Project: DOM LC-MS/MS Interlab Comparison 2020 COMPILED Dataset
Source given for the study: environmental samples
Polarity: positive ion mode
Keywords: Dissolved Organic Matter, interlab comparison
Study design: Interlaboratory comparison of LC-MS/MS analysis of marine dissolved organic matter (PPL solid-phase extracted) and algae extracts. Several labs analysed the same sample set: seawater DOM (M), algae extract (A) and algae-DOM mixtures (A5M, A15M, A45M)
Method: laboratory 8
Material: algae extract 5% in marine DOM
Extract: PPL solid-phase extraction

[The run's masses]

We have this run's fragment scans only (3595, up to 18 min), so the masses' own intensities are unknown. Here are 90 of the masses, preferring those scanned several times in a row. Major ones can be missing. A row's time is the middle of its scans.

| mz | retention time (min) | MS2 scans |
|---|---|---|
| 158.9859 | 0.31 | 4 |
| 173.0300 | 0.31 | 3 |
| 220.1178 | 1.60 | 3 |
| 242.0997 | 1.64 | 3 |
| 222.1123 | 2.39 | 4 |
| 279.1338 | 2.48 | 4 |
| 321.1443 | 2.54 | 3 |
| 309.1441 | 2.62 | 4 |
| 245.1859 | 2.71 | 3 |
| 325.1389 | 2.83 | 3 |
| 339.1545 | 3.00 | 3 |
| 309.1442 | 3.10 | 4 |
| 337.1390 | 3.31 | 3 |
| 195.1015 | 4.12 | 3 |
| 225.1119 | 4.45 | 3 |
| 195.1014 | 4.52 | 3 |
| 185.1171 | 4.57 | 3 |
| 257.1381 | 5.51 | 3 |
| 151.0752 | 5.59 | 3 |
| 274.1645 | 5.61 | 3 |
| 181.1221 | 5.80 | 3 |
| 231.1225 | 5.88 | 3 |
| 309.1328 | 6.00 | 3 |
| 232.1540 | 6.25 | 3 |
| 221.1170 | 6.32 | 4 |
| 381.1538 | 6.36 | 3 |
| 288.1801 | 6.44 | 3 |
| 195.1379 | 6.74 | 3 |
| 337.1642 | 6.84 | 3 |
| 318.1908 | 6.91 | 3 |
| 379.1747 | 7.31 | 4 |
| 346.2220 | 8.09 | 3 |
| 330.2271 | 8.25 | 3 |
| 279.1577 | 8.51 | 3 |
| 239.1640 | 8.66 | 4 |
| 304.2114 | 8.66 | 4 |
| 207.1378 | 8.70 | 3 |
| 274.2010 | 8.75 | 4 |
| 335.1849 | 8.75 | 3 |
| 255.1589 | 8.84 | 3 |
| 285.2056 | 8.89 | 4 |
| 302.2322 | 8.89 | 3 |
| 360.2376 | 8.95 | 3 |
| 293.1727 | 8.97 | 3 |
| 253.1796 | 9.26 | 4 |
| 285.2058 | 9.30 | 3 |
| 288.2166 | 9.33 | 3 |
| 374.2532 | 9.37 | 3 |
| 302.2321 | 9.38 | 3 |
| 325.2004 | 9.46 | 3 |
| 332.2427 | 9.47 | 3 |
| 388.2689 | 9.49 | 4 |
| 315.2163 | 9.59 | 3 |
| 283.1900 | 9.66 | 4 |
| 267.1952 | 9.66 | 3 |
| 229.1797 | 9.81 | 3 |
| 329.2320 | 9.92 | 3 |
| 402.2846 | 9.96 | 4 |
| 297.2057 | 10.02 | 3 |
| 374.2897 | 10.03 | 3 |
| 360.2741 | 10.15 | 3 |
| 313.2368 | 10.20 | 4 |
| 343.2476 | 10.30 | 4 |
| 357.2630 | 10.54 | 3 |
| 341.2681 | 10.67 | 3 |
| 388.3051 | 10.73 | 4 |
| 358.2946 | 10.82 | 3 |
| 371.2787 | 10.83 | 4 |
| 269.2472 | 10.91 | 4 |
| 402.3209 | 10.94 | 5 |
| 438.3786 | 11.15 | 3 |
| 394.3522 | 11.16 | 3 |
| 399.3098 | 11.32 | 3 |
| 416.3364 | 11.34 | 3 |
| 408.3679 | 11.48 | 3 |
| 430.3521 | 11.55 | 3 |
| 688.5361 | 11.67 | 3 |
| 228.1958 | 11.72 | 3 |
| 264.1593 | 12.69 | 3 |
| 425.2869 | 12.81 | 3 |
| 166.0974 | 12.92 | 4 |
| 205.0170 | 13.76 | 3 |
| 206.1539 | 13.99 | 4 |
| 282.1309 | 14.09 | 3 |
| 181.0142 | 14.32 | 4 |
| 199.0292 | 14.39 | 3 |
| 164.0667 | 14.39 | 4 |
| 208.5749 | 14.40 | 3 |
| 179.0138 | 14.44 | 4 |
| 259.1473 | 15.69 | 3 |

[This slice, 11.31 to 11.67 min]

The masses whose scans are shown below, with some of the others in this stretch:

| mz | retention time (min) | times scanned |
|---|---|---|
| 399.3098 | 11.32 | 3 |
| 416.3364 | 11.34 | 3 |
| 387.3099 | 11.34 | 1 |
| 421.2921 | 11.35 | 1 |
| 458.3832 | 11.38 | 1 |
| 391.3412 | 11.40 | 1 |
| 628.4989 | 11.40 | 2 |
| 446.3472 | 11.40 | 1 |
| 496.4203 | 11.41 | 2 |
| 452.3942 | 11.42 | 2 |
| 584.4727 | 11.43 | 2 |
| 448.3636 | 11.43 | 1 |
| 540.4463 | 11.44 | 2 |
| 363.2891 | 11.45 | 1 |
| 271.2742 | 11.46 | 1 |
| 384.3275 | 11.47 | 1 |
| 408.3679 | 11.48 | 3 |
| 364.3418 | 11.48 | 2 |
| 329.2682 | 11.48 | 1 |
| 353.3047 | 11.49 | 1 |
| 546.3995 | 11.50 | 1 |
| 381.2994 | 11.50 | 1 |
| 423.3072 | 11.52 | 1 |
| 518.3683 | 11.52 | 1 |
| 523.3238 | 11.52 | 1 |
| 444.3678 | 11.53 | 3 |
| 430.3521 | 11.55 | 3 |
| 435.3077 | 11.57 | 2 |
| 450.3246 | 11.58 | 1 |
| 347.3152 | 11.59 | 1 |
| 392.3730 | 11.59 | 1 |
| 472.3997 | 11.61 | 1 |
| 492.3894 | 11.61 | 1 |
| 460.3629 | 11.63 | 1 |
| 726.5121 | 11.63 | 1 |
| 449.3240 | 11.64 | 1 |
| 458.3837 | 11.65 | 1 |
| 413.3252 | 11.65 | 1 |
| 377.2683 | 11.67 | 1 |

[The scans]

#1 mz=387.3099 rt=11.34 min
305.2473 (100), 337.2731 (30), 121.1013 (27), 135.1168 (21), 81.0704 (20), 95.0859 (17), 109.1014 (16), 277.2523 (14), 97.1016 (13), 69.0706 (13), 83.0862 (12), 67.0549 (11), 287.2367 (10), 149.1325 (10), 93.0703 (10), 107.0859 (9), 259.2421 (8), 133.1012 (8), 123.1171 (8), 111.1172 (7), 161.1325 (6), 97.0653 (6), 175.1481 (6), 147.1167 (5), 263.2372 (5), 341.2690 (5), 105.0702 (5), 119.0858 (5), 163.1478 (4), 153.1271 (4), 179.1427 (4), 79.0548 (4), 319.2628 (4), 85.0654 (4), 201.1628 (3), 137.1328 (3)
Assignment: Ion C22H43O5+, likely [M+H]+ of C22H42O5; structure open. Class: Fatty Acyls.
Fragment ions:
  341.2690: C20H37O4+ (loss of C2H6O)
  305.2473: C20H33O2+
  287.2367: C20H31O+
  277.2523: C19H33O+
  259.2421: C19H31+
  175.1481: C13H19+
  163.1478: C12H19+
  161.1325: C12H17+
  149.1325: C11H17+
  147.1167: C11H15+
  135.1168: C10H15+
  133.1012: C10H13+
  123.1171: C9H15+
  121.1013: C9H13+
  119.0858: C9H11+
  111.1172: C8H15+
  109.1014: C8H13+
  107.0859: C8H11+
  105.0702: C8H9+
  97.1016: C7H13+
  97.0653: C6H9O+
  95.0859: C7H11+
  93.0703: C7H9+
  83.0862: C6H11+
  81.0704: C6H9+
  69.0706: C5H9+
  67.0549: C5H7+

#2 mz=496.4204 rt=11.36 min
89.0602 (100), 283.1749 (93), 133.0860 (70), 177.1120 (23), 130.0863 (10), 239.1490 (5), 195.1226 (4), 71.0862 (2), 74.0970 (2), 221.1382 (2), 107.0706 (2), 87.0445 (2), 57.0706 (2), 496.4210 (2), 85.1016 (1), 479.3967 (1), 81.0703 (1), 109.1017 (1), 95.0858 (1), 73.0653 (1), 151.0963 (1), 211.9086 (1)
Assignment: Ion C26H58NO7+, likely [M+NH4]+ of C26H54O7; structure open.
Fragment ions:
  496.4210: C26H58NO7+ (precursor)
  283.1749: C12H27O7+
  239.1490: C10H23O6+

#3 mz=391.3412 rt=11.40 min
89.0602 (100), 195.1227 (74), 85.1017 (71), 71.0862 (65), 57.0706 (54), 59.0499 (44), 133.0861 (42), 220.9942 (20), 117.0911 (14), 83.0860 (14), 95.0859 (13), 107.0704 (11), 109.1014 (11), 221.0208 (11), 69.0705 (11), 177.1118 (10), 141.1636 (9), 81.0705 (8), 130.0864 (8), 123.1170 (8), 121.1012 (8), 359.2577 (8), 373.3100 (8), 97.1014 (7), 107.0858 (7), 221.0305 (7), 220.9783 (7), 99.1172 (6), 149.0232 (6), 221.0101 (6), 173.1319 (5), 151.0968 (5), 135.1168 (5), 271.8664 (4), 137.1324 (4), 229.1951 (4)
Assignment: Ion C22H47O5+, likely [M+H]+ of C22H46O5; structure open. Class: Organooxygen compounds.
Fragment ions:
  195.1227: C8H19O5+
  173.1319: C13H17+
  151.0968: C6H15O4+
  141.1636: C10H21+
  137.1324: C10H17+
  135.1168: C10H15+
  123.1170: C9H15+
  121.1012: C9H13+
  117.0911: C6H13O2+
  109.1014: C8H13+
  107.0858: C8H11+
  107.0704: C4H11O3+
  99.1172: C7H15+
  97.1014: C7H13+
  95.0859: C7H11+
  85.1017: C6H13+
  83.0860: C6H11+
  81.0705: C6H9+
  71.0862: C5H11+
  69.0705: C5H9+
  59.0499: C3H7O+
  57.0706: C4H9+
Ranked candidates for C22H46O5 [M+H]+:
  2-[2-[2-(2-tetradecoxyethoxy)ethoxy]ethoxy]ethanol, CCCCCCCCCCCCCCOCCOCCOCCOCCO, p=59%
  not listed, p=41%

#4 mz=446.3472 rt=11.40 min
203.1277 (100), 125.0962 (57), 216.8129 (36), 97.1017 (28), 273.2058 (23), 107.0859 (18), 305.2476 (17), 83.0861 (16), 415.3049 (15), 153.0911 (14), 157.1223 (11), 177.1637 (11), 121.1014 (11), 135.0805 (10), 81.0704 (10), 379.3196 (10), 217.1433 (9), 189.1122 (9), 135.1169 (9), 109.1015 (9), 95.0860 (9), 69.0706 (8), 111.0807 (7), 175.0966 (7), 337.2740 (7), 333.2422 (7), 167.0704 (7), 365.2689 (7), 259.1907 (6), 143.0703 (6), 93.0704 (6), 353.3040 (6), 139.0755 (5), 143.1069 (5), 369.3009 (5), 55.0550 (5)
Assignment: Ion C24H48NO6+, likely [M+NH4]+ of C24H44O6; structure open.
Fragment ions:
  369.3009: C22H41O4+ (loss of C2H7NO2)
  365.2689: C22H37O4+
  337.2740: C21H37O3+
  333.2422: C21H33O3+
  273.2058: C15H29O4+
  259.1907: C14H27O4+
  217.1433: C11H21O4+
  203.1277: C10H19O4+
  189.1122: C9H17O4+
  177.1637: C13H21+
  175.0966: C8H15O4+
  167.0704: C9H11O3+
  157.1223: C9H17O2+
  153.0911: C9H13O2+
  143.1069: C8H15O2+
  143.0703: C7H11O3+
  139.0755: C8H11O2+
  135.1169: C10H15+
  135.0805: C9H11O+
  125.0962: C8H13O+
  121.1014: C9H13+
  111.0807: C7H11O+
  109.1015: C8H13+
  107.0859: C8H11+
  97.1017: C7H13+
  95.0860: C7H11+
  93.0704: C7H9+
  83.0861: C6H11+
  81.0704: C6H9+
  69.0706: C5H9+
  55.0550: C4H7+
Ranked candidates for C24H44O6 [M+NH4]+:
  O=C(O)CCCCCCCCCCCCCOC(=O)CCCCCCCCC(=O)O (in silico), p=12%
  not listed, p=88%

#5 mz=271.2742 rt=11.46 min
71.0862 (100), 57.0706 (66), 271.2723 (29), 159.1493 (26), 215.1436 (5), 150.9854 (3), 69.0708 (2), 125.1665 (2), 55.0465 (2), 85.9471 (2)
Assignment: Ion C16H35N2O+, likely [M+H]+ of C16H34N2O; structure open.
Fragment ions:
  271.2723: C16H35N2O+ (precursor)
  159.1493: C8H19N2O+
  71.0862: C5H11+
  57.0706: C4H9+
Ranked candidates for C16H34N2O [M+H]+:
  N,N-dioctylnitrous amide, CCCCCCCCN(CCCCCCCC)N=O, p=39%
  N,N-bis(2-ethylhexyl)nitrous amide, CCCCC(CC)CN(CC(CC)CCCC)N=O, p=11%
  not listed, p=50%

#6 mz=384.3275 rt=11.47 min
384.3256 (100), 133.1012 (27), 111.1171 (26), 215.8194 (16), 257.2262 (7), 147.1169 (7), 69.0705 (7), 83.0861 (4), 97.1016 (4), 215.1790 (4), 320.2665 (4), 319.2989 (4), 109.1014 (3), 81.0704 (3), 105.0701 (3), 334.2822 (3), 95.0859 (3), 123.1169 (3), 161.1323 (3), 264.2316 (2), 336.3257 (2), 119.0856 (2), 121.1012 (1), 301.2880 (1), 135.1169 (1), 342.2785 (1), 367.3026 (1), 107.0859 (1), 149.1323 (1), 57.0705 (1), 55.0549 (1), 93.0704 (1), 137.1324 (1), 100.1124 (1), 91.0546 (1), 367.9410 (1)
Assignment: The ion is C26H42NO+.
Fragment ions:
  384.3256: C26H42NO+ (precursor)
  257.2262: C19H29+
  215.1790: C16H23+
  161.1323: C12H17+
  149.1323: C11H17+
  147.1169: C11H15+
  135.1169: C10H15+
  133.1012: C10H13+
  123.1169: C9H15+
  121.1012: C9H13+
  119.0856: C9H11+
  111.1171: C8H15+
  109.1014: C8H13+
  107.0859: C8H11+
  105.0701: C8H9+
  97.1016: C7H13+
  95.0859: C7H11+
  83.0861: C6H11+
  81.0704: C6H9+
  69.0705: C5H9+
  57.0705: C4H9+

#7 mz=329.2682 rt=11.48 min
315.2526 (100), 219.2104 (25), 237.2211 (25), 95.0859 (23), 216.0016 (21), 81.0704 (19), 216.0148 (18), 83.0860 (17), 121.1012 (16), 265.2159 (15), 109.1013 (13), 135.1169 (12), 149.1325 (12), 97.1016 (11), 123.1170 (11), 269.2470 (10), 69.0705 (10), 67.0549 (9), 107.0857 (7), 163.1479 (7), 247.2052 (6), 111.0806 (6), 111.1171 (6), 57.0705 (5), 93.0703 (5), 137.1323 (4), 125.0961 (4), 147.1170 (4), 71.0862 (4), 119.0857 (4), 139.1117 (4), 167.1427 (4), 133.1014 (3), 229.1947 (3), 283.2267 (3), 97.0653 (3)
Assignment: Ion C19H37O4+, likely [M+H]+ of C19H36O4; structure open.
Fragment ions:
  315.2526: C18H35O4+ (loss of CH2)
  269.2470: C17H33O2+ (loss of C2H4O2)
  265.2159: C17H29O2+
  247.2052: C17H27O+
  237.2211: C16H29O+ (loss of C3H8O3)
  219.2104: C16H27+
  163.1479: C12H19+
  149.1325: C11H17+
  147.1170: C11H15+
  137.1323: C10H17+
  135.1169: C10H15+
  125.0961: C8H13O+
  123.1170: C9H15+
  121.1012: C9H13+
  111.1171: C8H15+
  111.0806: C7H11O+
  109.1013: C8H13+
  107.0857: C8H11+
  97.1016: C7H13+
  95.0859: C7H11+
  93.0703: C7H9+
  83.0860: C6H11+
  81.0704: C6H9+
  71.0862: C5H11+
  69.0705: C5H9+
  67.0549: C5H7+
  57.0705: C4H9+

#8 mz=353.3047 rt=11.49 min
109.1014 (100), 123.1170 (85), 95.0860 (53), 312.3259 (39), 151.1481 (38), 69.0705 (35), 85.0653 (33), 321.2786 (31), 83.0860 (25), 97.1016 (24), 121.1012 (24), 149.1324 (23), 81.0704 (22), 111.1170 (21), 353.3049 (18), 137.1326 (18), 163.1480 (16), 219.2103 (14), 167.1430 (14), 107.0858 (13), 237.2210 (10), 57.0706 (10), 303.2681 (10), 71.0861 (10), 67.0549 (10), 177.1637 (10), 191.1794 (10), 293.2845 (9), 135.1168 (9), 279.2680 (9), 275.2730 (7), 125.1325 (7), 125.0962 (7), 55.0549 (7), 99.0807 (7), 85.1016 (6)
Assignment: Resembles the [M+H-H2O]+ spectrum of MG 16:1 (m/z 311.2581); the precursor differs by +C3H6. (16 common, 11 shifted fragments) Ion formula C22H41O3+. The link is tentative.
Fragment ions:
  353.3049: C22H41O3+ (precursor)
  279.2680: C19H35O+ (loss of C3H6O2)
  237.2210: C16H29O+
  219.2103: C16H27+
  191.1794: C14H23+
  177.1637: C13H21+
  167.1430: C11H19O+
  163.1480: C12H19+
  151.1481: C11H19+
  149.1324: C11H17+
  137.1326: C10H17+
  135.1168: C10H15+
  125.1325: C9H17+
  125.0962: C8H13O+
  123.1170: C9H15+
  121.1012: C9H13+
  111.1170: C8H15+
  109.1014: C8H13+
  107.0858: C8H11+
  99.0807: C6H11O+
  97.1016: C7H13+
  95.0860: C7H11+
  85.1016: C6H13+
  85.0653: C5H9O+
  83.0860: C6H11+
  81.0704: C6H9+
  71.0861: C5H11+
  69.0705: C5H9+
  67.0549: C5H7+
  57.0706: C4H9+
  55.0549: C4H7+

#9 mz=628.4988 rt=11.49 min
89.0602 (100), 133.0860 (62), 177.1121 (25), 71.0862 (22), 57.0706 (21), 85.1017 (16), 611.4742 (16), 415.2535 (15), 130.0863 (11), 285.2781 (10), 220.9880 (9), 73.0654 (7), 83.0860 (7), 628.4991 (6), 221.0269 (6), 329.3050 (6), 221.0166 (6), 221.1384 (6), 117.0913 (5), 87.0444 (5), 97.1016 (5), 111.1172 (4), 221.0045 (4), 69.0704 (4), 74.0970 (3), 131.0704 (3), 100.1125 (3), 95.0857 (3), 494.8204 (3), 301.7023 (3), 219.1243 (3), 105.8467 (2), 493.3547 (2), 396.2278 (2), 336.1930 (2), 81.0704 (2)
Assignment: The ion is C32H70NO10+.
Fragment ions:
  628.4991: C32H70NO10+ (precursor)
  611.4742: C32H67O10+ (loss of NH3)
  415.2535: C18H39O10+
  329.3050: C20H41O3+
  221.1384: C10H21O5+
  177.1121: C8H17O4+
  133.0860: C6H13O3+
  117.0913: C6H13O2+
  111.1172: C8H15+
  97.1016: C7H13+
  89.0602: C4H9O2+
  87.0444: C4H7O2+
  85.1017: C6H13+
  83.0860: C6H11+
  73.0654: C4H9O+
  71.0862: C5H11+
  57.0706: C4H9+

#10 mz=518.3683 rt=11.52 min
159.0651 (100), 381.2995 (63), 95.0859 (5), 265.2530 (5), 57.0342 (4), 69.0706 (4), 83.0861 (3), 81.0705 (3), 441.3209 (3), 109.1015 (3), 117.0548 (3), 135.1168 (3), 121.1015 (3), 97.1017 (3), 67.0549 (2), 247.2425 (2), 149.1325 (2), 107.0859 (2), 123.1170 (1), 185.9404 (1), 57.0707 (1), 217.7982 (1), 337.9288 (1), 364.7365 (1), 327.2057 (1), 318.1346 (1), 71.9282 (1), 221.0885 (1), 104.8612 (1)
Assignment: Ion C27H52NO8+, likely [M+NH4]+ of C27H48O8; structure open.
Fragment ions:
  381.2995: C23H41O4+
  265.2530: C18H33O+
  159.0651: C7H11O4+
  95.0859: C7H11+
  57.0342: C3H5O+
Ranked candidates for C27H48O8 [M+NH4]+:
  2,3-diacetyloxypropyl 12-acetyloxyoctadecanoate, CCCCCCC(CCCCCCCCCCC(=O)OCC(COC(C)=O)OC(C)=O)OC(C)=O, p=45%
  1,3-diacetyloxypropan-2-yl 12-acetyloxyoctadecanoate, CCCCCCC(CCCCCCCCCCC(=O)OC(COC(C)=O)COC(C)=O)OC(C)=O, p=7%
  CCCCCCCC(CCCCCCCCCC(=O)OCC(COC(C)=O)OC(C)=O)OC(C)=O, p=6%
  2,3-diacetyloxypropyl 9-acetyloxyoctadecanoate, CCCCCCCCCC(CCCCCCCC(=O)OCC(COC(C)=O)OC(C)=O)OC(C)=O, p=4%
  1,3-diacetyloxypropan-2-yl 10-acetyloxyoctadecanoate, CCCCCCCCC(CCCCCCCCC(=O)OC(COC(C)=O)COC(C)=O)OC(C)=O, p=3%
  not listed, p=35%

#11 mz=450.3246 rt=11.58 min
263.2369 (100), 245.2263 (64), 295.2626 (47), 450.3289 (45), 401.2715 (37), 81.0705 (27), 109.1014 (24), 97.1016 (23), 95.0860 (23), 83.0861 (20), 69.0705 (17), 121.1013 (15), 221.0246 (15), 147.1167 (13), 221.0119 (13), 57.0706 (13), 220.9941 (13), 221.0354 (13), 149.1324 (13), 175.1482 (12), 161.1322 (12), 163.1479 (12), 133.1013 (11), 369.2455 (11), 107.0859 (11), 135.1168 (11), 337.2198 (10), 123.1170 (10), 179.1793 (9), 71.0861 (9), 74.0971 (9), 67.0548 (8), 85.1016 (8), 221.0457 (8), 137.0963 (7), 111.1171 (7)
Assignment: Best ion formula, uncertain: C23H48NO5S+.
Fragment ions:
  450.3289: C23H48NO5S+ (precursor)
  369.2455: C21H37O3S+
  337.2198: C20H33O2S+
  245.2263: C18H29+
  179.1793: C13H23+
  175.1482: C13H19+
  163.1479: C12H19+
  161.1322: C12H17+
  149.1324: C11H17+
  147.1167: C11H15+
  137.0963: C9H13O+
  135.1168: C10H15+
  133.1013: C10H13+
  123.1170: C9H15+
  121.1013: C9H13+
  111.1171: C8H15+
  109.1014: C8H13+
  107.0859: C8H11+
  97.1016: C7H13+
  95.0860: C7H11+
  85.1016: C6H13+
  83.0861: C6H11+
  81.0705: C6H9+
  71.0861: C5H11+
  69.0705: C5H9+
  67.0548: C5H7+
  57.0706: C4H9+

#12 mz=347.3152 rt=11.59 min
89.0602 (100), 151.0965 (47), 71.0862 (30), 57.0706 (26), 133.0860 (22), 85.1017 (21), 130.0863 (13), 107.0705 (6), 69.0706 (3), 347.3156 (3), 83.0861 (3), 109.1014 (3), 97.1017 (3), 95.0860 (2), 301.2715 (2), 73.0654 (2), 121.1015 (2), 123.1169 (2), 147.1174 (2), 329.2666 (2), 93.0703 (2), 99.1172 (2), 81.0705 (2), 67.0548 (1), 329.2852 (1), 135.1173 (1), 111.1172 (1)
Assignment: [M+H]+ of C20H42O4; a weak lead is 2-[2-(2-tetradecoxyethoxy)ethoxy]ethanol, CCCCCCCCCCCCCCOCCOCCOCCO or something close to it. Class: Organooxygen compounds.
Fragment ions:
  347.3156: C20H43O4+ (precursor)
  151.0965: C6H15O4+
  107.0705: C4H11O3+
  85.1017: C6H13+
  71.0862: C5H11+
  57.0706: C4H9+

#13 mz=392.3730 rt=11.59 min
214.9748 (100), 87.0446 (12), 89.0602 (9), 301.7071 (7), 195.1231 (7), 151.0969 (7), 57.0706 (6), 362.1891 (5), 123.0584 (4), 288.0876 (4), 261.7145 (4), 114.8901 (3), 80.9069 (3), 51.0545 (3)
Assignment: By mass alone: 151.0969 C6H15O4+, 89.0602 C4H9O2+, 87.0446 C4H7O2+.

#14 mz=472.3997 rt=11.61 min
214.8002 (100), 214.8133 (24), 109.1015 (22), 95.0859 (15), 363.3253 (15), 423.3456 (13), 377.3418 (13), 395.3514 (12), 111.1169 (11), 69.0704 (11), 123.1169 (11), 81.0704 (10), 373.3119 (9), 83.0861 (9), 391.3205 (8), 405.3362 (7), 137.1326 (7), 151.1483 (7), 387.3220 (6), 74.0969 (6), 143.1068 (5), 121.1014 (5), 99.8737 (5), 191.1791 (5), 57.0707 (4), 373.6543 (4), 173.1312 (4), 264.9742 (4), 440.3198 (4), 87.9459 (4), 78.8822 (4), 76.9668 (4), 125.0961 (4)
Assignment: The ion is C27H54NO5+. This scan alone may not settle the call.

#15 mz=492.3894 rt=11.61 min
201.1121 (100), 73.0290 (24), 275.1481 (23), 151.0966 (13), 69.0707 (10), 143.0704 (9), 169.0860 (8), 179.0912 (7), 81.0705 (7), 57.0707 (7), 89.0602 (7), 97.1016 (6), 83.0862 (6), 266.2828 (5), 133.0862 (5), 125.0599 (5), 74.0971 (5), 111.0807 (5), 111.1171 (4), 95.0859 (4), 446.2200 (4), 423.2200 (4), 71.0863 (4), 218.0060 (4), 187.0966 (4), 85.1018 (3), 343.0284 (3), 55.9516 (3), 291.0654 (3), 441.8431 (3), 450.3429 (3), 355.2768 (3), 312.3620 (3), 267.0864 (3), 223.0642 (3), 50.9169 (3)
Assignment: Best ion formula, uncertain: C26H54NO7+. Another ion of the same compound would help confirm this.
Fragment ions:
  201.1121: C10H17O4+
  179.0912: C7H15O5+
  169.0860: C9H13O3+
  151.0966: C6H15O4+
  143.0704: C7H11O3+
  125.0599: C7H9O2+
  111.1171: C8H15+
  111.0807: C7H11O+
  97.1016: C7H13+
  95.0859: C7H11+
  83.0862: C6H11+
  81.0705: C6H9+
  74.0971: C4H12N+
  73.0290: C3H5O2+
  69.0707: C5H9+
  57.0707: C4H9+

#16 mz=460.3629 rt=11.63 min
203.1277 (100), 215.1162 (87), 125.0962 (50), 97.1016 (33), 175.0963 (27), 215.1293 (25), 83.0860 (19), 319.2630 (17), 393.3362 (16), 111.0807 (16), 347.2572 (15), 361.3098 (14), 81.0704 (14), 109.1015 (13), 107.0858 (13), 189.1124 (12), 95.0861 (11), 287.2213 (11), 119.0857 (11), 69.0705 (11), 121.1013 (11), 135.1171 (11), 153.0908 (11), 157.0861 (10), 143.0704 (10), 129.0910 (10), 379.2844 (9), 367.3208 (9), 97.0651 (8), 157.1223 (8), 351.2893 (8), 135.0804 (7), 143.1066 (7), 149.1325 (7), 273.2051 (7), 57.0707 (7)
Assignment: Best ion formula, uncertain: C25H50NO6+.
Fragment ions:
  379.2844: C23H39O4+
  367.3208: C23H43O3+ (loss of C2H7NO3)
  361.3098: C24H41O2+
  351.2893: C22H39O3+
  287.2213: C16H31O4+
  203.1277: C10H19O4+
  189.1124: C9H17O4+
  175.0963: C8H15O4+
  157.1223: C9H17O2+
  157.0861: C8H13O3+
  153.0908: C9H13O2+
  149.1325: C11H17+
  143.1066: C8H15O2+
  143.0704: C7H11O3+
  135.1171: C10H15+
  135.0804: C9H11O+
  129.0910: C7H13O2+
  125.0962: C8H13O+
  121.1013: C9H13+
  119.0857: C9H11+
  111.0807: C7H11O+
  109.1015: C8H13+
  107.0858: C8H11+
  97.1016: C7H13+
  97.0651: C6H9O+
  95.0861: C7H11+
  83.0860: C6H11+
  81.0704: C6H9+
  69.0705: C5H9+
  57.0707: C4H9+

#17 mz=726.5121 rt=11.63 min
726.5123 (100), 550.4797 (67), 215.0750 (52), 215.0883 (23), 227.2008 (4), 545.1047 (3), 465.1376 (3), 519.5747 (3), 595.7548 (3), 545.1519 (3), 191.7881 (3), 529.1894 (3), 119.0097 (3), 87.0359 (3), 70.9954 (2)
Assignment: The ion is C38H73NNaO10+. Another ion of the same compound would help confirm this.

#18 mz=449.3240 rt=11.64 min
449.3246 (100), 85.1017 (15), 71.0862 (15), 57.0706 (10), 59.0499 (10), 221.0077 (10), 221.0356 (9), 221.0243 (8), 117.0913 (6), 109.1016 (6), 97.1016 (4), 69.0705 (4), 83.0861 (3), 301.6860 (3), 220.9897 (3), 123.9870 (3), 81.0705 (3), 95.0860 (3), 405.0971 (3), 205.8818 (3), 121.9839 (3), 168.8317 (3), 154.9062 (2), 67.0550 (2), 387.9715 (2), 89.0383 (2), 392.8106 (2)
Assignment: Ion C25H46NaO5+, likely [M+Na]+ of C25H46O5; structure open. Another ion of the same compound would help confirm this.
Fragment ions:
  449.3246: C25H46NaO5+ (precursor)
  117.0913: C6H13O2+
  109.1016: C8H13+
  97.1016: C7H13+
  95.0860: C7H11+
  89.0383: C7H5+
  85.1017: C6H13+
  83.0861: C6H11+
  81.0705: C6H9+
  71.0862: C5H11+
  69.0705: C5H9+
  67.0550: C5H7+
  59.0499: C3H7O+
  57.0706: C4H9+

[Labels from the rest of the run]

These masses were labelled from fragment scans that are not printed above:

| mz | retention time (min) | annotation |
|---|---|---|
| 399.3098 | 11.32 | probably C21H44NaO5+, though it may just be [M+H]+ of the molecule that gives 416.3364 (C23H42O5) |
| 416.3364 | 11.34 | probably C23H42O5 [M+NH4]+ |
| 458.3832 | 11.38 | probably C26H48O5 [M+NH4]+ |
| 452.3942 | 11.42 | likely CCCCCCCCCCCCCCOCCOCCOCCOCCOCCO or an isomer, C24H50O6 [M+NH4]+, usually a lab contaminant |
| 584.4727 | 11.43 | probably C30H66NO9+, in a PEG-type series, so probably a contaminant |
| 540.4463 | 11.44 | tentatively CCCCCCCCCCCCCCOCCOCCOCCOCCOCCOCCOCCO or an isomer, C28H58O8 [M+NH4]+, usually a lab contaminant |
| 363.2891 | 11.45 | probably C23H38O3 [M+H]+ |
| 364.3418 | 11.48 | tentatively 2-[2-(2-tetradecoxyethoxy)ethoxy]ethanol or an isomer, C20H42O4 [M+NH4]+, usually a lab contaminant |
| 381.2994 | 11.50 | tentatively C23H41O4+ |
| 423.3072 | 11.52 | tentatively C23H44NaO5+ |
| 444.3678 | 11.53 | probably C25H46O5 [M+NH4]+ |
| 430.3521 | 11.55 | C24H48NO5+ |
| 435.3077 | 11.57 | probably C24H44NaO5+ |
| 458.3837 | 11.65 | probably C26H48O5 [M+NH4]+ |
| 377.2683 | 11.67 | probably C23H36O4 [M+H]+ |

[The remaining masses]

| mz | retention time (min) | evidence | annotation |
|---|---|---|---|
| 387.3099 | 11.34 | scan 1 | probably C22H42O5 [M+H]+ |
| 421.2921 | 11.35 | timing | probably [M+Na]+ of the molecule that gives 416.3364 (C23H42O5) |
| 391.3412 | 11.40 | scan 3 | probably C22H46O5 [M+H]+ |
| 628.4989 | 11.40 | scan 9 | C32H70NO10+, in a PEG-type series, so probably a contaminant |
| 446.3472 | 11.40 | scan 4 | probably C24H44O6 [M+NH4]+ |
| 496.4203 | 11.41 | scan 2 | probably C26H54O7 [M+NH4]+, in a PEG-type series, so probably a contaminant |
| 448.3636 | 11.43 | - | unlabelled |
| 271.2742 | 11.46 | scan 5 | probably C16H34N2O [M+H]+ |
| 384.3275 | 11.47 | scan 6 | C26H42NO+ |
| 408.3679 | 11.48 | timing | probably [M+NH4]+ of the molecule that gives 391.3412 (C22H46O5) |
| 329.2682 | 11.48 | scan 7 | probably C19H36O4 [M+H]+ |
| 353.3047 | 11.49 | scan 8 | C22H41O3+ |
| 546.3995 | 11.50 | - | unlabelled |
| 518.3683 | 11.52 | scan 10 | probably C27H48O8 [M+NH4]+ |
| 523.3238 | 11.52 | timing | probably [M+Na]+ of the molecule that gives 518.3683 (C27H48O8) |
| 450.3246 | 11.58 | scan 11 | tentatively C23H48NO5S+ |
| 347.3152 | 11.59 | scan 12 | tentatively 2-[2-(2-tetradecoxyethoxy)ethoxy]ethanol or an isomer, C20H42O4 [M+H]+, usually a lab contaminant |
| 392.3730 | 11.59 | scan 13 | unlabelled |
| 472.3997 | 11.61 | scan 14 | probably C27H54NO5+ |
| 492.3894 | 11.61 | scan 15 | tentatively C26H54NO7+ |
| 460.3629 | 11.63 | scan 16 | tentatively C25H50NO6+ |
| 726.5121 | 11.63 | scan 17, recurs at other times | probably C38H73NNaO10+ (perhaps background, or a peak's tail) |
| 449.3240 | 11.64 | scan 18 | probably C25H46O5 [M+Na]+ |
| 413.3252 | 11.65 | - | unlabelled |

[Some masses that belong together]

- At 11.34 min, 2 masses probably come from one molecule, C23H42O5: 416.3364 [M+NH4]+ and 421.2921 [M+Na]+.
- At 11.40 min, 2 masses probably come from one molecule, C22H46O5: 391.3412 [M+H]+ and 408.3679 [M+NH4]+.
- At 11.52 min, 2 masses probably come from one molecule, C27H48O8: 518.3683 [M+NH4]+ and 523.3238 [M+Na]+.